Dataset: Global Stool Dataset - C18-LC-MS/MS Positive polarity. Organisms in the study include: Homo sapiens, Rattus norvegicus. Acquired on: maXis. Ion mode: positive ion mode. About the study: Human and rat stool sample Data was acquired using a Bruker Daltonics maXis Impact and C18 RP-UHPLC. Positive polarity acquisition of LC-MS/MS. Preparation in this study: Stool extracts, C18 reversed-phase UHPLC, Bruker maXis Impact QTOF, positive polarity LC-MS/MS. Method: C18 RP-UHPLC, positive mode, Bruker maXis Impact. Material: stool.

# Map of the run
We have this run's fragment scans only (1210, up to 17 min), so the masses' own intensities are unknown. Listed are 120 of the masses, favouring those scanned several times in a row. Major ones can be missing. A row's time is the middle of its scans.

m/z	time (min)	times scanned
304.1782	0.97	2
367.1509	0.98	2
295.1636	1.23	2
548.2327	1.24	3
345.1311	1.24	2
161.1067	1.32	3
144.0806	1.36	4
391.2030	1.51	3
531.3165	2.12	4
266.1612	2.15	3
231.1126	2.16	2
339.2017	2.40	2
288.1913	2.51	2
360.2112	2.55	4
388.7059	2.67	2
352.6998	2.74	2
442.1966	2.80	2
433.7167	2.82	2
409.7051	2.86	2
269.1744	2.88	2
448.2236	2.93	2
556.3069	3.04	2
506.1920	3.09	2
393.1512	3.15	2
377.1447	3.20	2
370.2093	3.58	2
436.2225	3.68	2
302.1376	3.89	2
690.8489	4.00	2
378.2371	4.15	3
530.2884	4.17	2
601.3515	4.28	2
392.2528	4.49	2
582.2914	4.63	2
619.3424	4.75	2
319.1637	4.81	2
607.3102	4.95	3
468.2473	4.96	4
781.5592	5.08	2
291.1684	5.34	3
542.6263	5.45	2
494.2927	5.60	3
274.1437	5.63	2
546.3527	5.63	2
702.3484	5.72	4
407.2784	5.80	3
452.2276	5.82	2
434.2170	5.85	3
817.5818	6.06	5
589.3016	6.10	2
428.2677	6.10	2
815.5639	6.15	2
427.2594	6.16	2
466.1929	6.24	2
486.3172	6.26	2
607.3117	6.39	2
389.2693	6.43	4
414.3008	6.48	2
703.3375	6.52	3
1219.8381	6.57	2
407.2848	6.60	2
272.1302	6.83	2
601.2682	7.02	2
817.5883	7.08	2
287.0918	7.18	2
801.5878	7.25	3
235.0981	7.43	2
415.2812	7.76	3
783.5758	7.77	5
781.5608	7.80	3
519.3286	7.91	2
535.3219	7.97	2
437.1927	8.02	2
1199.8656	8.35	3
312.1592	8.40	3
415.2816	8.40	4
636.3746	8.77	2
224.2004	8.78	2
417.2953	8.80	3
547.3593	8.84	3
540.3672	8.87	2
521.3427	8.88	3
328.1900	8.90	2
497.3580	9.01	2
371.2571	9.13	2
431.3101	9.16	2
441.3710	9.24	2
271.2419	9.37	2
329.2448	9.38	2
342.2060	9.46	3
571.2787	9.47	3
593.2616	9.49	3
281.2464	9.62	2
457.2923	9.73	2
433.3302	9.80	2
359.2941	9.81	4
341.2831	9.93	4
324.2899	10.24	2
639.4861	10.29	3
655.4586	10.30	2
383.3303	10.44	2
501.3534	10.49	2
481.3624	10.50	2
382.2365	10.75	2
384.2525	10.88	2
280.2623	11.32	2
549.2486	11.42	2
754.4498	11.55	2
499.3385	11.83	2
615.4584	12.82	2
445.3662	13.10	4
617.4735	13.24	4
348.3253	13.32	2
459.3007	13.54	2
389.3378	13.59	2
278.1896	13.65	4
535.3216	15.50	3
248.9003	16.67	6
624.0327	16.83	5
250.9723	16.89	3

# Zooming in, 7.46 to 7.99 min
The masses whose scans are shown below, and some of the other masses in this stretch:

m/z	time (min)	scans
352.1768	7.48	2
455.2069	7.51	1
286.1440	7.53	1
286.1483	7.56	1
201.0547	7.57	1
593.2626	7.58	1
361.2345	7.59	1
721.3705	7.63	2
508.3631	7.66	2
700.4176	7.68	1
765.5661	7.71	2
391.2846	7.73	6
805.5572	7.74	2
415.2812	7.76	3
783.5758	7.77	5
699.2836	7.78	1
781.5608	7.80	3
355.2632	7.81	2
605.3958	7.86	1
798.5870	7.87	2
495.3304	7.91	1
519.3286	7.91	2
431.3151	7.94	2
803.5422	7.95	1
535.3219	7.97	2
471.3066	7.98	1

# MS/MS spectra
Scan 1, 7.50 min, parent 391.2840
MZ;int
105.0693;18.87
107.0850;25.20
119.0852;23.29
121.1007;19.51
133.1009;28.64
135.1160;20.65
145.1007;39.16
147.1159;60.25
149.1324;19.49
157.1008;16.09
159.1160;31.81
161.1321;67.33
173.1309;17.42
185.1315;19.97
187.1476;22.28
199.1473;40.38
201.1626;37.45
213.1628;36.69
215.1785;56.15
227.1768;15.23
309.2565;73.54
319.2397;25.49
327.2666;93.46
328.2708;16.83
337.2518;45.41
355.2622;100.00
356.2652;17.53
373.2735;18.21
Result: 12-Ketolithocholic acid, C24H38O4, [M+H]+, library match (level 2). SMILES CC(CCC(=O)O)C1CCC2C3CCC4CC(O)CCC4(C)C3CC(=O)C12C.
Annotated peaks:
m/z 373.2735 C24H37O3+ loss of H2O
m/z 355.2622 C24H35O2+ loss of 2 H2O
m/z 337.2518 C24H33O+ loss of 3 H2O
m/z 327.2666 C23H35O+ loss of CH2O2 + H2O
m/z 319.2397 C24H31+
m/z 309.2565 C23H33+
m/z 227.1768 C17H23+
m/z 215.1785 C16H23+
m/z 213.1628 C16H21+
m/z 201.1626 C15H21+
m/z 199.1473 C15H19+
m/z 187.1476 C14H19+
m/z 185.1315 C14H17+
m/z 173.1309 C13H17+
m/z 161.1321 C12H17+
m/z 159.1160 C12H15+
m/z 157.1008 C12H13+
m/z 149.1324 C11H17+
m/z 147.1159 C11H15+
m/z 145.1007 C11H13+
m/z 135.1160 C10H15+
m/z 133.1009 C10H13+
m/z 121.1007 C9H13+
m/z 119.0852 C9H11+
m/z 107.0850 C8H11+
m/z 105.0693 C8H9+

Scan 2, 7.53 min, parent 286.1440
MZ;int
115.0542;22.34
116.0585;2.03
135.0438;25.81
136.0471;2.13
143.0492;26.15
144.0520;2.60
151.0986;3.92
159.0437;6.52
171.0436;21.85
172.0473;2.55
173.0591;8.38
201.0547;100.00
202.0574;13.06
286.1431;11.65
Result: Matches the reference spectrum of Piperine. Formula C17H19NO3, ion [M+H]+, structure O=C(C=CC=Cc1ccc2c(c1)OCO2)N1CCCCC1.
Annotated peaks:
m/z 286.1431 precursor
m/z 201.0547 C12H9O3+ from *C(=O)C=CC=Cc1ccc2c(c1)OCO2
m/z 173.0591 C11H9O2+ from *C=CC=Cc1ccc2c(c1)OCO2
m/z 171.0436 C11H7O2+
m/z 159.0437 C10H7O2+
m/z 143.0492 C10H7O+
m/z 135.0438 C8H7O2+
m/z 115.0542 C9H7+

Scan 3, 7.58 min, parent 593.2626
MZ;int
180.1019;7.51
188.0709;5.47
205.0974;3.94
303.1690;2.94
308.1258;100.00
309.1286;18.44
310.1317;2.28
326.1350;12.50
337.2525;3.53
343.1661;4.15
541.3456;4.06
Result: Comes out with scan 2, and together they fit one molecule, C17H19NO3, as [M+H]+ there and [2M+Na]+ here. The ion is then C34H38N2NaO6+.
Annotated peaks:
m/z 188.0709 C11H10NO2+
m/z 180.1019 C10H14NO2+

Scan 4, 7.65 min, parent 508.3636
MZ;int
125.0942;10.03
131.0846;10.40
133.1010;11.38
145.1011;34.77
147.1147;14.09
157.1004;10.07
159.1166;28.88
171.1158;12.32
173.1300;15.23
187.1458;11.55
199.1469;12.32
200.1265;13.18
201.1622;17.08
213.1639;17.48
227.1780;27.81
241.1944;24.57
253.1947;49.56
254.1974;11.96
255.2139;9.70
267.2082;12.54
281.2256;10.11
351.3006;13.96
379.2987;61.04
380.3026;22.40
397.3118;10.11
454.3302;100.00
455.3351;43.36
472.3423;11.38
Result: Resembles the [M+H]+ spectrum of Anhydroscymnol (CC(CCC1OCC1CO)C1CCC2C3C(O)CC4CC(O)CCC4(C)C3CC(O)C12C, m/z 451.3418); the precursor differs by +C2H3NO. So [M+H]+ of C29H49NO6. The scaffold is a hypothesis.
Annotated peaks:
m/z 472.3423 C29H46NO4+ loss of 2 H2O
m/z 454.3302 C29H44NO3+ loss of 3 H2O
m/z 397.3118 C27H41O2+
m/z 379.2987 C27H39O+
m/z 267.2082 C20H27+
m/z 253.1947 C19H25+
m/z 227.1780 C17H23+
m/z 213.1639 C16H21+
m/z 201.1622 C15H21+
m/z 199.1469 C15H19+
m/z 187.1458 C14H19+
m/z 171.1158 C13H15+
m/z 159.1166 C12H15+
m/z 157.1004 C12H13+
m/z 147.1147 C11H15+
m/z 145.1011 C11H13+
m/z 133.1010 C10H13+
m/z 131.0846 C10H11+

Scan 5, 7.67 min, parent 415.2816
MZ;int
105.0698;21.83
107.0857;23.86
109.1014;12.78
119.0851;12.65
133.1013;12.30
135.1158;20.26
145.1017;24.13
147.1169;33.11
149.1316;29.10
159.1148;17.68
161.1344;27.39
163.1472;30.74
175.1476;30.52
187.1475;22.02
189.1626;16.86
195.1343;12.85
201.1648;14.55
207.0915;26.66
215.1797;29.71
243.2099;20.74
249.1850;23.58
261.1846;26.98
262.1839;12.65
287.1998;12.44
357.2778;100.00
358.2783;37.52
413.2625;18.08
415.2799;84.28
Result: [M+Na]+ of C24H40O4; probably ChenoDeoxyCholic acid, CC(CCC(=O)O)C1CCC2C3C(O)CC4CC(O)CCC4(C)C3CCC12C or a near isomer. (p = 0.89).
Annotated peaks:
m/z 415.2799 precursor
m/z 249.1850 C16H25O2+
m/z 215.1797 C16H23+
m/z 201.1648 C15H21+
m/z 195.1343 C10H20NaO2+
m/z 187.1475 C14H19+
m/z 175.1476 C13H19+
m/z 163.1472 C12H19+
m/z 149.1316 C11H17+
m/z 147.1169 C11H15+
m/z 145.1017 C11H13+
m/z 135.1158 C10H15+
m/z 133.1013 C10H13+
m/z 119.0851 C9H11+
m/z 109.1014 C8H13+
m/z 107.0857 C8H11+
m/z 105.0698 C8H9+

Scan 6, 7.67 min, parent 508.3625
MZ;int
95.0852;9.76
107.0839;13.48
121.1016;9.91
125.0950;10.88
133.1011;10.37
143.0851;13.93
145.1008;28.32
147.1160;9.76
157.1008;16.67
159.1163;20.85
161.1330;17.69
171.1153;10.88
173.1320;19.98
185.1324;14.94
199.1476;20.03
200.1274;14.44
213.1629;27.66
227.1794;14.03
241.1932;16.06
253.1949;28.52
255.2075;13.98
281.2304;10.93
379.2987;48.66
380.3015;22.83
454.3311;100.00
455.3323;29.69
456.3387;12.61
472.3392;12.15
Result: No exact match. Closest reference: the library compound, CC(CCC(O)CCO)C1CCC2C3C(O)CC4CC(O)CCC4(C)C3CC(O)C12C ([M+H-H2O]+ 421.3312), shifted by +87.0320 (+C3H5NO2). That gives C29H50NO6+. The scaffold is a hypothesis.
Annotated peaks:
m/z 472.3392 C29H46NO4+ loss of 2 H2O
m/z 454.3311 C29H44NO3+ loss of 3 H2O
m/z 255.2075 C19H27+
m/z 253.1949 C19H25+
m/z 241.1932 C18H25+
m/z 227.1794 C17H23+
m/z 213.1629 C16H21+
m/z 199.1476 C15H19+
m/z 185.1324 C14H17+
m/z 173.1320 C13H17+
m/z 171.1153 C13H15+
m/z 161.1330 C12H17+
m/z 159.1163 C12H15+
m/z 157.1008 C12H13+
m/z 147.1160 C11H15+
m/z 145.1008 C11H13+
m/z 143.0851 C11H11+
m/z 133.1011 C10H13+
m/z 121.1016 C9H13+
m/z 107.0839 C8H11+
m/z 95.0852 C7H11+

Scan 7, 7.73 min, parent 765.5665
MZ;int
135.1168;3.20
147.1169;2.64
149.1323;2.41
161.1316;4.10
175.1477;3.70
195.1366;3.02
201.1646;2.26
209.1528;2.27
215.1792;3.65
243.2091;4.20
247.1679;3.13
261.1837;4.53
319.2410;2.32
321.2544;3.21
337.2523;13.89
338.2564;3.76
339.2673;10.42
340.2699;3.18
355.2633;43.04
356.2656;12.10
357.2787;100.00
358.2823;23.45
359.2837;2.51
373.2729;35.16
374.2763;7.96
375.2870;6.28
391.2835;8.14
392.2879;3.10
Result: Best ion formula, uncertain: C48H77O7+. (p = 0.76).
Annotated peaks:
m/z 391.2835 C24H39O4+
m/z 375.2870 C24H39O3+
m/z 373.2729 C24H37O3+
m/z 357.2787 C24H37O2+
m/z 355.2633 C24H35O2+
m/z 339.2673 C24H35O+
m/z 337.2523 C24H33O+
m/z 261.1837 C17H25O2+
m/z 243.2091 C18H27+
m/z 161.1316 C12H17+

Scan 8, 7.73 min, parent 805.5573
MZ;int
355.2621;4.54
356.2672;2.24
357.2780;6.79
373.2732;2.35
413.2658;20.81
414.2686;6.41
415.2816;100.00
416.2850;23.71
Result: Best ion formula, uncertain: C48H78NaO8+. (p = 0.64).
Chance of each structure for C48H78O8 [M+Na]+:
CC(CCC(=O)OC1CCC2(C)C(C1)CC(O)C1C2CC(O)C2(C)C(C(C)CCC(=O)O)CCC12)C1CCC2C3CCC4CC(O)CCC4(C)C3CC(O)C12C, p=13%
CC(CCC(=O)OC1CCC2(C)C(C1)CC(O)C1C2CC(O)C2(C)C(C(C)CCC(=O)O)CCC12)C1CCC2C3C(O)CC4CC(O)CCC4(C)C3CCC12C, p=11%
not listed, p=76%

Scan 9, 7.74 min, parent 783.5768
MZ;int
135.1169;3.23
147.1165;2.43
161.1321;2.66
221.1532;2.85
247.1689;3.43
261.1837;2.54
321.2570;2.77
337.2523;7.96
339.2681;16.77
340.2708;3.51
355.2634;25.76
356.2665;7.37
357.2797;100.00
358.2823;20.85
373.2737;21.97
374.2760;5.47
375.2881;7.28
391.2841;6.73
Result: [M+H]+ of C48H78O8; a weak lead is CC(CCC(=O)O)C1CCC2C3C(O)CC4CC(OC(=O)CCC(C)C5CCC6C7C(O)CC8CC(O)CCC8(C)C7CC(O)C56C)CCC4(C)C3CCC12C or something close to it. (p = 0.52).
Chance of each structure for C48H78O8 [M+H]+:
CC(CCC(=O)O)C1CCC2C3C(O)CC4CC(OC(=O)CCC(C)C5CCC6C7C(O)CC8CC(O)CCC8(C)C7CC(O)C56C)CCC4(C)C3CCC12C, p=26%
CC(CCC(=O)OC1CCC2(C)C(C1)CC(O)C1C2CC(O)C2(C)C(C(C)CCC(=O)O)CCC12)C1CCC2C3CCC4CC(O)CCC4(C)C3CC(O)C12C, p=10%
CC(CCC(=O)OC1CCC2(C)C(C1)CC(O)C1C2CC(O)C2(C)C(C(C)CCC(=O)O)CCC12)C1CCC2C3C(O)CC4CC(O)CCC4(C)C3CCC12C, p=7%
not listed, p=57%
Annotated peaks:
m/z 391.2841 C24H39O4+
m/z 375.2881 C24H39O3+
m/z 373.2737 C24H37O3+
m/z 357.2797 C24H37O2+
m/z 355.2634 C24H35O2+
m/z 339.2681 C24H35O+
m/z 337.2523 C24H33O+

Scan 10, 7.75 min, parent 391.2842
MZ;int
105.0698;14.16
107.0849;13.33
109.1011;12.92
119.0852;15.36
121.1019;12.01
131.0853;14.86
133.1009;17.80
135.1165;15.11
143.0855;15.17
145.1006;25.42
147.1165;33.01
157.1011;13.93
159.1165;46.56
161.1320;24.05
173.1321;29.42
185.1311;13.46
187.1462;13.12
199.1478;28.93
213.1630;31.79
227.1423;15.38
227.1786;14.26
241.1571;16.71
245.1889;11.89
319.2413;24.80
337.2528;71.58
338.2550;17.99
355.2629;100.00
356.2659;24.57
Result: Ion formula C24H39O4+; adduct and structure open. Possibly formed in the source. (p = 1.00).
Annotated peaks:
m/z 355.2629 C24H35O2+ loss of 2 H2O
m/z 337.2528 C24H33O+ loss of 3 H2O
m/z 319.2413 C24H31+
m/z 245.1889 C17H25O+
m/z 227.1786 C17H23+
m/z 213.1630 C16H21+
m/z 199.1478 C15H19+
m/z 187.1462 C14H19+
m/z 185.1311 C14H17+
m/z 173.1321 C13H17+
m/z 161.1320 C12H17+
m/z 159.1165 C12H15+
m/z 157.1011 C12H13+
m/z 147.1165 C11H15+
m/z 145.1006 C11H13+
m/z 143.0855 C11H11+
m/z 135.1165 C10H15+
m/z 133.1009 C10H13+
m/z 131.0853 C10H11+
m/z 121.1019 C9H13+
m/z 119.0852 C9H11+
m/z 109.1011 C8H13+
m/z 107.0849 C8H11+
m/z 105.0698 C8H9+

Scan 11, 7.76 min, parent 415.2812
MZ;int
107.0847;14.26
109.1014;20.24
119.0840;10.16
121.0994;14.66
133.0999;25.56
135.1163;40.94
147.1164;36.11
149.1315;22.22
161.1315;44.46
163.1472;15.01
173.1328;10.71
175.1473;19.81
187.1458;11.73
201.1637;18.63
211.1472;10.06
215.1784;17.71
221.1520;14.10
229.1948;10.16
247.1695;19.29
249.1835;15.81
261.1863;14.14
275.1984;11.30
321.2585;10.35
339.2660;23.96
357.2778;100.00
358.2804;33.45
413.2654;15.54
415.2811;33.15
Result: Ion formula C24H40NaO4+; adduct and structure open. (p = 1.00).
Annotated peaks:
m/z 415.2811 precursor
m/z 321.2585 C24H33+
m/z 261.1863 C17H25O2+
m/z 247.1695 C16H23O2+
m/z 229.1948 C17H25+
m/z 201.1637 C15H21+
m/z 175.1473 C13H19+
m/z 173.1328 C13H17+
m/z 163.1472 C12H19+
m/z 161.1315 C12H17+
m/z 149.1315 C11H17+
m/z 147.1164 C11H15+
m/z 135.1163 C10H15+
m/z 109.1014 C8H13+
m/z 107.0847 C8H11+

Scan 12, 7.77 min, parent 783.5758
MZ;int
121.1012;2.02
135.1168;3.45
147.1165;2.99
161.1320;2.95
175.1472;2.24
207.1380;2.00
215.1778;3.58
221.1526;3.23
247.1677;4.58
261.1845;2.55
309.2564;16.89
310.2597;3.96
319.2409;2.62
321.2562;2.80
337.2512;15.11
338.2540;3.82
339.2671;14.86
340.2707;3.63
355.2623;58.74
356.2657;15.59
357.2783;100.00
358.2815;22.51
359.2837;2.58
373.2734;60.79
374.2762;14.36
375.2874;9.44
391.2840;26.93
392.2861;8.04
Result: Best ion formula, uncertain: C48H77O8+. The selected precursor is its M+2 isotope peak. (p = 0.60)

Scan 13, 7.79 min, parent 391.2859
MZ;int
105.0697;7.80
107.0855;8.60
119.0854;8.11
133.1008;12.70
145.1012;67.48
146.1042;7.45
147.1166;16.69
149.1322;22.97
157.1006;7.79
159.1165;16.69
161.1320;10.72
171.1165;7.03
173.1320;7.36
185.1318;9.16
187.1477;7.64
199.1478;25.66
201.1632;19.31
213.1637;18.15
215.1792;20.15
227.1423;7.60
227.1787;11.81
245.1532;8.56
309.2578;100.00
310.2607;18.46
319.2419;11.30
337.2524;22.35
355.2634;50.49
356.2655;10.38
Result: [M+H]+, C24H38O4, CC(CCC(=O)O)C1CCC2C3CCC4CC(O)CCC4(C)C3CC(=O)C12C, 12-Ketolithocholic acid [level 2].
Annotated peaks:
m/z 355.2634 C24H35O2+ loss of 2 H2O
m/z 337.2524 C24H33O+ loss of 3 H2O
m/z 319.2419 C24H31+
m/z 309.2578 C23H33+
m/z 245.1532 C16H21O2+
m/z 227.1787 C17H23+
m/z 215.1792 C16H23+
m/z 213.1637 C16H21+
m/z 201.1632 C15H21+
m/z 199.1478 C15H19+
m/z 187.1477 C14H19+
m/z 185.1318 C14H17+
m/z 173.1320 C13H17+
m/z 171.1165 C13H15+
m/z 161.1320 C12H17+
m/z 159.1165 C12H15+
m/z 157.1006 C12H13+
m/z 149.1322 C11H17+
m/z 147.1166 C11H15+
m/z 145.1012 C11H13+
m/z 133.1008 C10H13+
m/z 119.0854 C9H11+
m/z 107.0855 C8H11+
m/z 105.0697 C8H9+

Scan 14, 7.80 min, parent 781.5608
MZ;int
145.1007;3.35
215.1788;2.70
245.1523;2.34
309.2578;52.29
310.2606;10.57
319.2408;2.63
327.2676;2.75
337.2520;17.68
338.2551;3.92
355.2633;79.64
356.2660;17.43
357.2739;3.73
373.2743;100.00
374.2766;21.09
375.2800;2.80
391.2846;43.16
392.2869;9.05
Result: Ion formula C48H77O8+; adduct and structure open. (p = 1.00).
Annotated peaks:
m/z 391.2846 C24H39O4+
m/z 373.2743 C24H37O3+
m/z 355.2633 C24H35O2+
m/z 337.2520 C24H33O+
m/z 309.2578 C23H33+

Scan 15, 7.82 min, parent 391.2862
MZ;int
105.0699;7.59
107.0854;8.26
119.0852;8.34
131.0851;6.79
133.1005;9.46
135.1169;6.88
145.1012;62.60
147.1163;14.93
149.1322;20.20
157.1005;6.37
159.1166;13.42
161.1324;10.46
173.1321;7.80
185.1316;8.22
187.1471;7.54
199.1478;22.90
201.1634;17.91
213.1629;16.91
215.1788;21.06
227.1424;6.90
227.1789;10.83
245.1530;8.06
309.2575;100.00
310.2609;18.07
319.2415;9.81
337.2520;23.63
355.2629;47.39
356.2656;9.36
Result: Neutral formula C24H38O4 ([M+H]+); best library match 12-Ketolithocholic acid, SMILES CC(CCC(=O)O)C1CCC2C3CCC4CC(O)CCC4(C)C3CC(=O)C12C.
Annotated peaks:
m/z 355.2629 C24H35O2+ loss of 2 H2O
m/z 337.2520 C24H33O+ loss of 3 H2O
m/z 319.2415 C24H31+
m/z 309.2575 C23H33+
m/z 245.1530 C16H21O2+
m/z 227.1789 C17H23+
m/z 215.1788 C16H23+
m/z 213.1629 C16H21+
m/z 201.1634 C15H21+
m/z 199.1478 C15H19+
m/z 187.1471 C14H19+
m/z 185.1316 C14H17+
m/z 173.1321 C13H17+
m/z 161.1324 C12H17+
m/z 159.1166 C12H15+
m/z 157.1005 C12H13+
m/z 149.1322 C11H17+
m/z 147.1163 C11H15+
m/z 145.1012 C11H13+
m/z 135.1169 C10H15+
m/z 133.1005 C10H13+
m/z 131.0851 C10H11+
m/z 119.0852 C9H11+
m/z 107.0854 C8H11+
m/z 105.0699 C8H9+

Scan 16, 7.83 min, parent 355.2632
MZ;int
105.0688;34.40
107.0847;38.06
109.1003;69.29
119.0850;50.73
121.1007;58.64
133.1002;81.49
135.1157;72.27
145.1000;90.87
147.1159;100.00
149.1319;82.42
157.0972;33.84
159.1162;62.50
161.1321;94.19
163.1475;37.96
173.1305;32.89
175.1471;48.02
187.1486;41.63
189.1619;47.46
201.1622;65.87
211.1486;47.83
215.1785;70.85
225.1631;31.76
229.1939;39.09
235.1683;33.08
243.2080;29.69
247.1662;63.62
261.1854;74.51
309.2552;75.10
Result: Ion formula C24H35O2+; adduct and structure open. Possibly formed in the source. (p = 1.00).
Annotated peaks:
m/z 309.2552 C23H33+ loss of CH2O2
m/z 261.1854 C17H25O2+ loss of C7H10
m/z 247.1662 C16H23O2+
m/z 243.2080 C18H27+
m/z 235.1683 C15H23O2+
m/z 229.1939 C17H25+
m/z 225.1631 C17H21+
m/z 215.1785 C16H23+
m/z 211.1486 C16H19+
m/z 201.1622 C15H21+
m/z 189.1619 C14H21+
m/z 187.1486 C14H19+
m/z 175.1471 C13H19+
m/z 173.1305 C13H17+
m/z 163.1475 C12H19+
m/z 161.1321 C12H17+
m/z 159.1162 C12H15+
m/z 149.1319 C11H17+
m/z 147.1159 C11H15+
m/z 145.1000 C11H13+
m/z 135.1157 C10H15+
m/z 133.1002 C10H13+
m/z 121.1007 C9H13+
m/z 119.0850 C9H11+
m/z 109.1003 C8H13+
m/z 107.0847 C8H11+
m/z 105.0688 C8H9+

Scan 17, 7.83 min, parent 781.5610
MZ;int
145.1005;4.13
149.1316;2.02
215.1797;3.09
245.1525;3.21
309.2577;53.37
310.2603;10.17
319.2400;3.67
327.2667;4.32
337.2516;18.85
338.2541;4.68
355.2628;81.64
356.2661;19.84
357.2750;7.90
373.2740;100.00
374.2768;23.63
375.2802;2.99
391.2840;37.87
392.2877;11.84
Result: Ion formula C48H77O8+; adduct and structure open. (p = 1.00). Likely class: Steroids and steroid derivatives.
Annotated peaks:
m/z 391.2840 C24H39O4+
m/z 373.2740 C24H37O3+
m/z 357.2750 C24H37O2+
m/z 355.2628 C24H35O2+
m/z 337.2516 C24H33O+
m/z 327.2667 C23H35O+
m/z 309.2577 C23H33+
m/z 145.1005 C11H13+

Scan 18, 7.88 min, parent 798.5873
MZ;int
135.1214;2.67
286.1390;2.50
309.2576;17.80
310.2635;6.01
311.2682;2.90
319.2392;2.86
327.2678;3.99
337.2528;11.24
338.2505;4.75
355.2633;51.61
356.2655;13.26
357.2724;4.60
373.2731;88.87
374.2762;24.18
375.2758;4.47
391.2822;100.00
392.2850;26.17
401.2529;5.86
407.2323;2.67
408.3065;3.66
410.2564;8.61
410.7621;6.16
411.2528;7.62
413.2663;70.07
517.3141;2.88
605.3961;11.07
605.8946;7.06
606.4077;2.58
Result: Best ion formula, uncertain: C48H80NO8+. This ion alone may not settle the call. (p = 0.58).
Annotated peaks:
m/z 413.2663 C26H37O4+
m/z 411.2528 C26H35O4+
m/z 410.2564 C22H36NO6+
m/z 401.2529 C21H37O7+
m/z 391.2822 C24H39O4+
m/z 373.2731 C24H37O3+
m/z 355.2633 C24H35O2+
m/z 337.2528 C24H33O+
m/z 309.2576 C23H33+

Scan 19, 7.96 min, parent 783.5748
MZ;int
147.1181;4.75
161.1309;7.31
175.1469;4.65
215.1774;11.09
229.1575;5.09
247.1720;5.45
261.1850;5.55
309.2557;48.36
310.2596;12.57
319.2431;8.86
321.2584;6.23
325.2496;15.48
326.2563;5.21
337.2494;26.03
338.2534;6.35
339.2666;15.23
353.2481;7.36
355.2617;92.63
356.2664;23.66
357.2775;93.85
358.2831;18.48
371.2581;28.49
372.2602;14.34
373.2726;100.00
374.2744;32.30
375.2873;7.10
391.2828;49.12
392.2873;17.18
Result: Best ion formula, uncertain: C48H79O8+. (p = 0.59).
Chance of each structure for C48H78O8 [M+H]+:
CC(CCC(=O)OC1CCC2(C)C(C1)CC(O)C1C2CC(O)C2(C)C(C(C)CCC(=O)O)CCC12)C1CCC2C3CCC4CC(O)CCC4(C)C3CC(O)C12C, p=29%
CC(CCC(=O)O)C1CCC2C3C(O)CC4CC(OC(=O)CCC(C)C5CCC6C7C(O)CC8CC(O)CCC8(C)C7CC(O)C56C)CCC4(C)C3CCC12C, p=14%
CC(CCC(=O)OC1CCC2(C)C(C1)CC(O)C1C2CC(O)C2(C)C(C(C)CCC(=O)O)CCC12)C1CCC2C3C(O)CC4CC(O)CCC4(C)C3CCC12C, p=4%
not listed, p=53%
Annotated peaks:
m/z 391.2828 C24H39O4+
m/z 375.2873 C24H39O3+
m/z 373.2726 C24H37O3+
m/z 371.2581 C24H35O3+
m/z 357.2775 C24H37O2+
m/z 355.2617 C24H35O2+
m/z 353.2481 C24H33O2+
m/z 339.2666 C24H35O+
m/z 337.2494 C24H33O+
m/z 325.2496 C23H33O+
m/z 321.2584 C24H33+
m/z 319.2431 C24H31+
m/z 309.2557 C23H33+
m/z 261.1850 C17H25O2+
m/z 229.1575 C16H21O+
m/z 215.1774 C16H23+
m/z 175.1469 C13H19+
m/z 161.1309 C12H17+
m/z 147.1181 C11H15+

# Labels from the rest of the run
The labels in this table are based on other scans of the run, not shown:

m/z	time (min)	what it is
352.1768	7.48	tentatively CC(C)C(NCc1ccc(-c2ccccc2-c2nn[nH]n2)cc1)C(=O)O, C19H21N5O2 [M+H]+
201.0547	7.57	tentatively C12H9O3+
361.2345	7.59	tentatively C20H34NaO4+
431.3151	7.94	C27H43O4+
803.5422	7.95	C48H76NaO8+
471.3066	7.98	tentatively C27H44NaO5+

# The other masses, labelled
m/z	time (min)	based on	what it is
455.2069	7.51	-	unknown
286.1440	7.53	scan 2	putatively Piperine, C17H19NO3 [M+H]+
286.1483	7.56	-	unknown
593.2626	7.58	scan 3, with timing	probably [2M+Na]+ of the molecule that gives 286.1440 (putatively Piperine)
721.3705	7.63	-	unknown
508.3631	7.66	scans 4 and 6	probably C29H49NO6 [M+H]+
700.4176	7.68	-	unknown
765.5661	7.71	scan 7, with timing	probably [M+H-H2O]+ of the molecule that gives 783.5758 (C48H78O8)
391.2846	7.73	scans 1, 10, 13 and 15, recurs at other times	putatively 12-Ketolithocholic acid, C24H38O4 [M+H]+ (perhaps background, or a peak's tail)
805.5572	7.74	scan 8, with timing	probably [M+Na]+ of the molecule that gives 783.5758 (C48H78O8)
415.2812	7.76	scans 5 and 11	likely ChenoDeoxyCholic acid or an isomer, C24H40O4 [M+Na]+
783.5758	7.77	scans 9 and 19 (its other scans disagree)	tentatively CC(CCC(=O)O)C1CCC2C3C(O)CC4CC(OC(=O)CCC(C)C5CCC6C7C(O)CC8CC(O)CCC8(C)C7CC(O)C56C)CCC4(C)C3CCC12C or an isomer, C48H78O8 [M+H]+
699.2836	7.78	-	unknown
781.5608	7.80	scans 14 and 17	C48H77O8+
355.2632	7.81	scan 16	C24H35O2+
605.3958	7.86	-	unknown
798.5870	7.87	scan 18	tentatively C48H80NO8+
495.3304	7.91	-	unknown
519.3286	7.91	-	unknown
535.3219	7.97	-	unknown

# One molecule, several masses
- At 7.53 min, 2 masses probably come from one molecule, putatively Piperine (C17H19NO3): 286.1440 [M+H]+ and 593.2626 [2M+Na]+.
- At 7.77 min, 3 masses probably come from one molecule, tentatively CC(CCC(=O)O)C1CCC2C3C(O)CC4CC(OC(=O)CCC(C)C5CCC6C7C(O)CC8CC(O)CCC8(C)C7CC(O)C56C)CCC4(C)C3CCC12C or an isomer (C48H78O8): 783.5758 [M+H]+, 805.5572 [M+Na]+ and 765.5661 [M+H-H2O]+.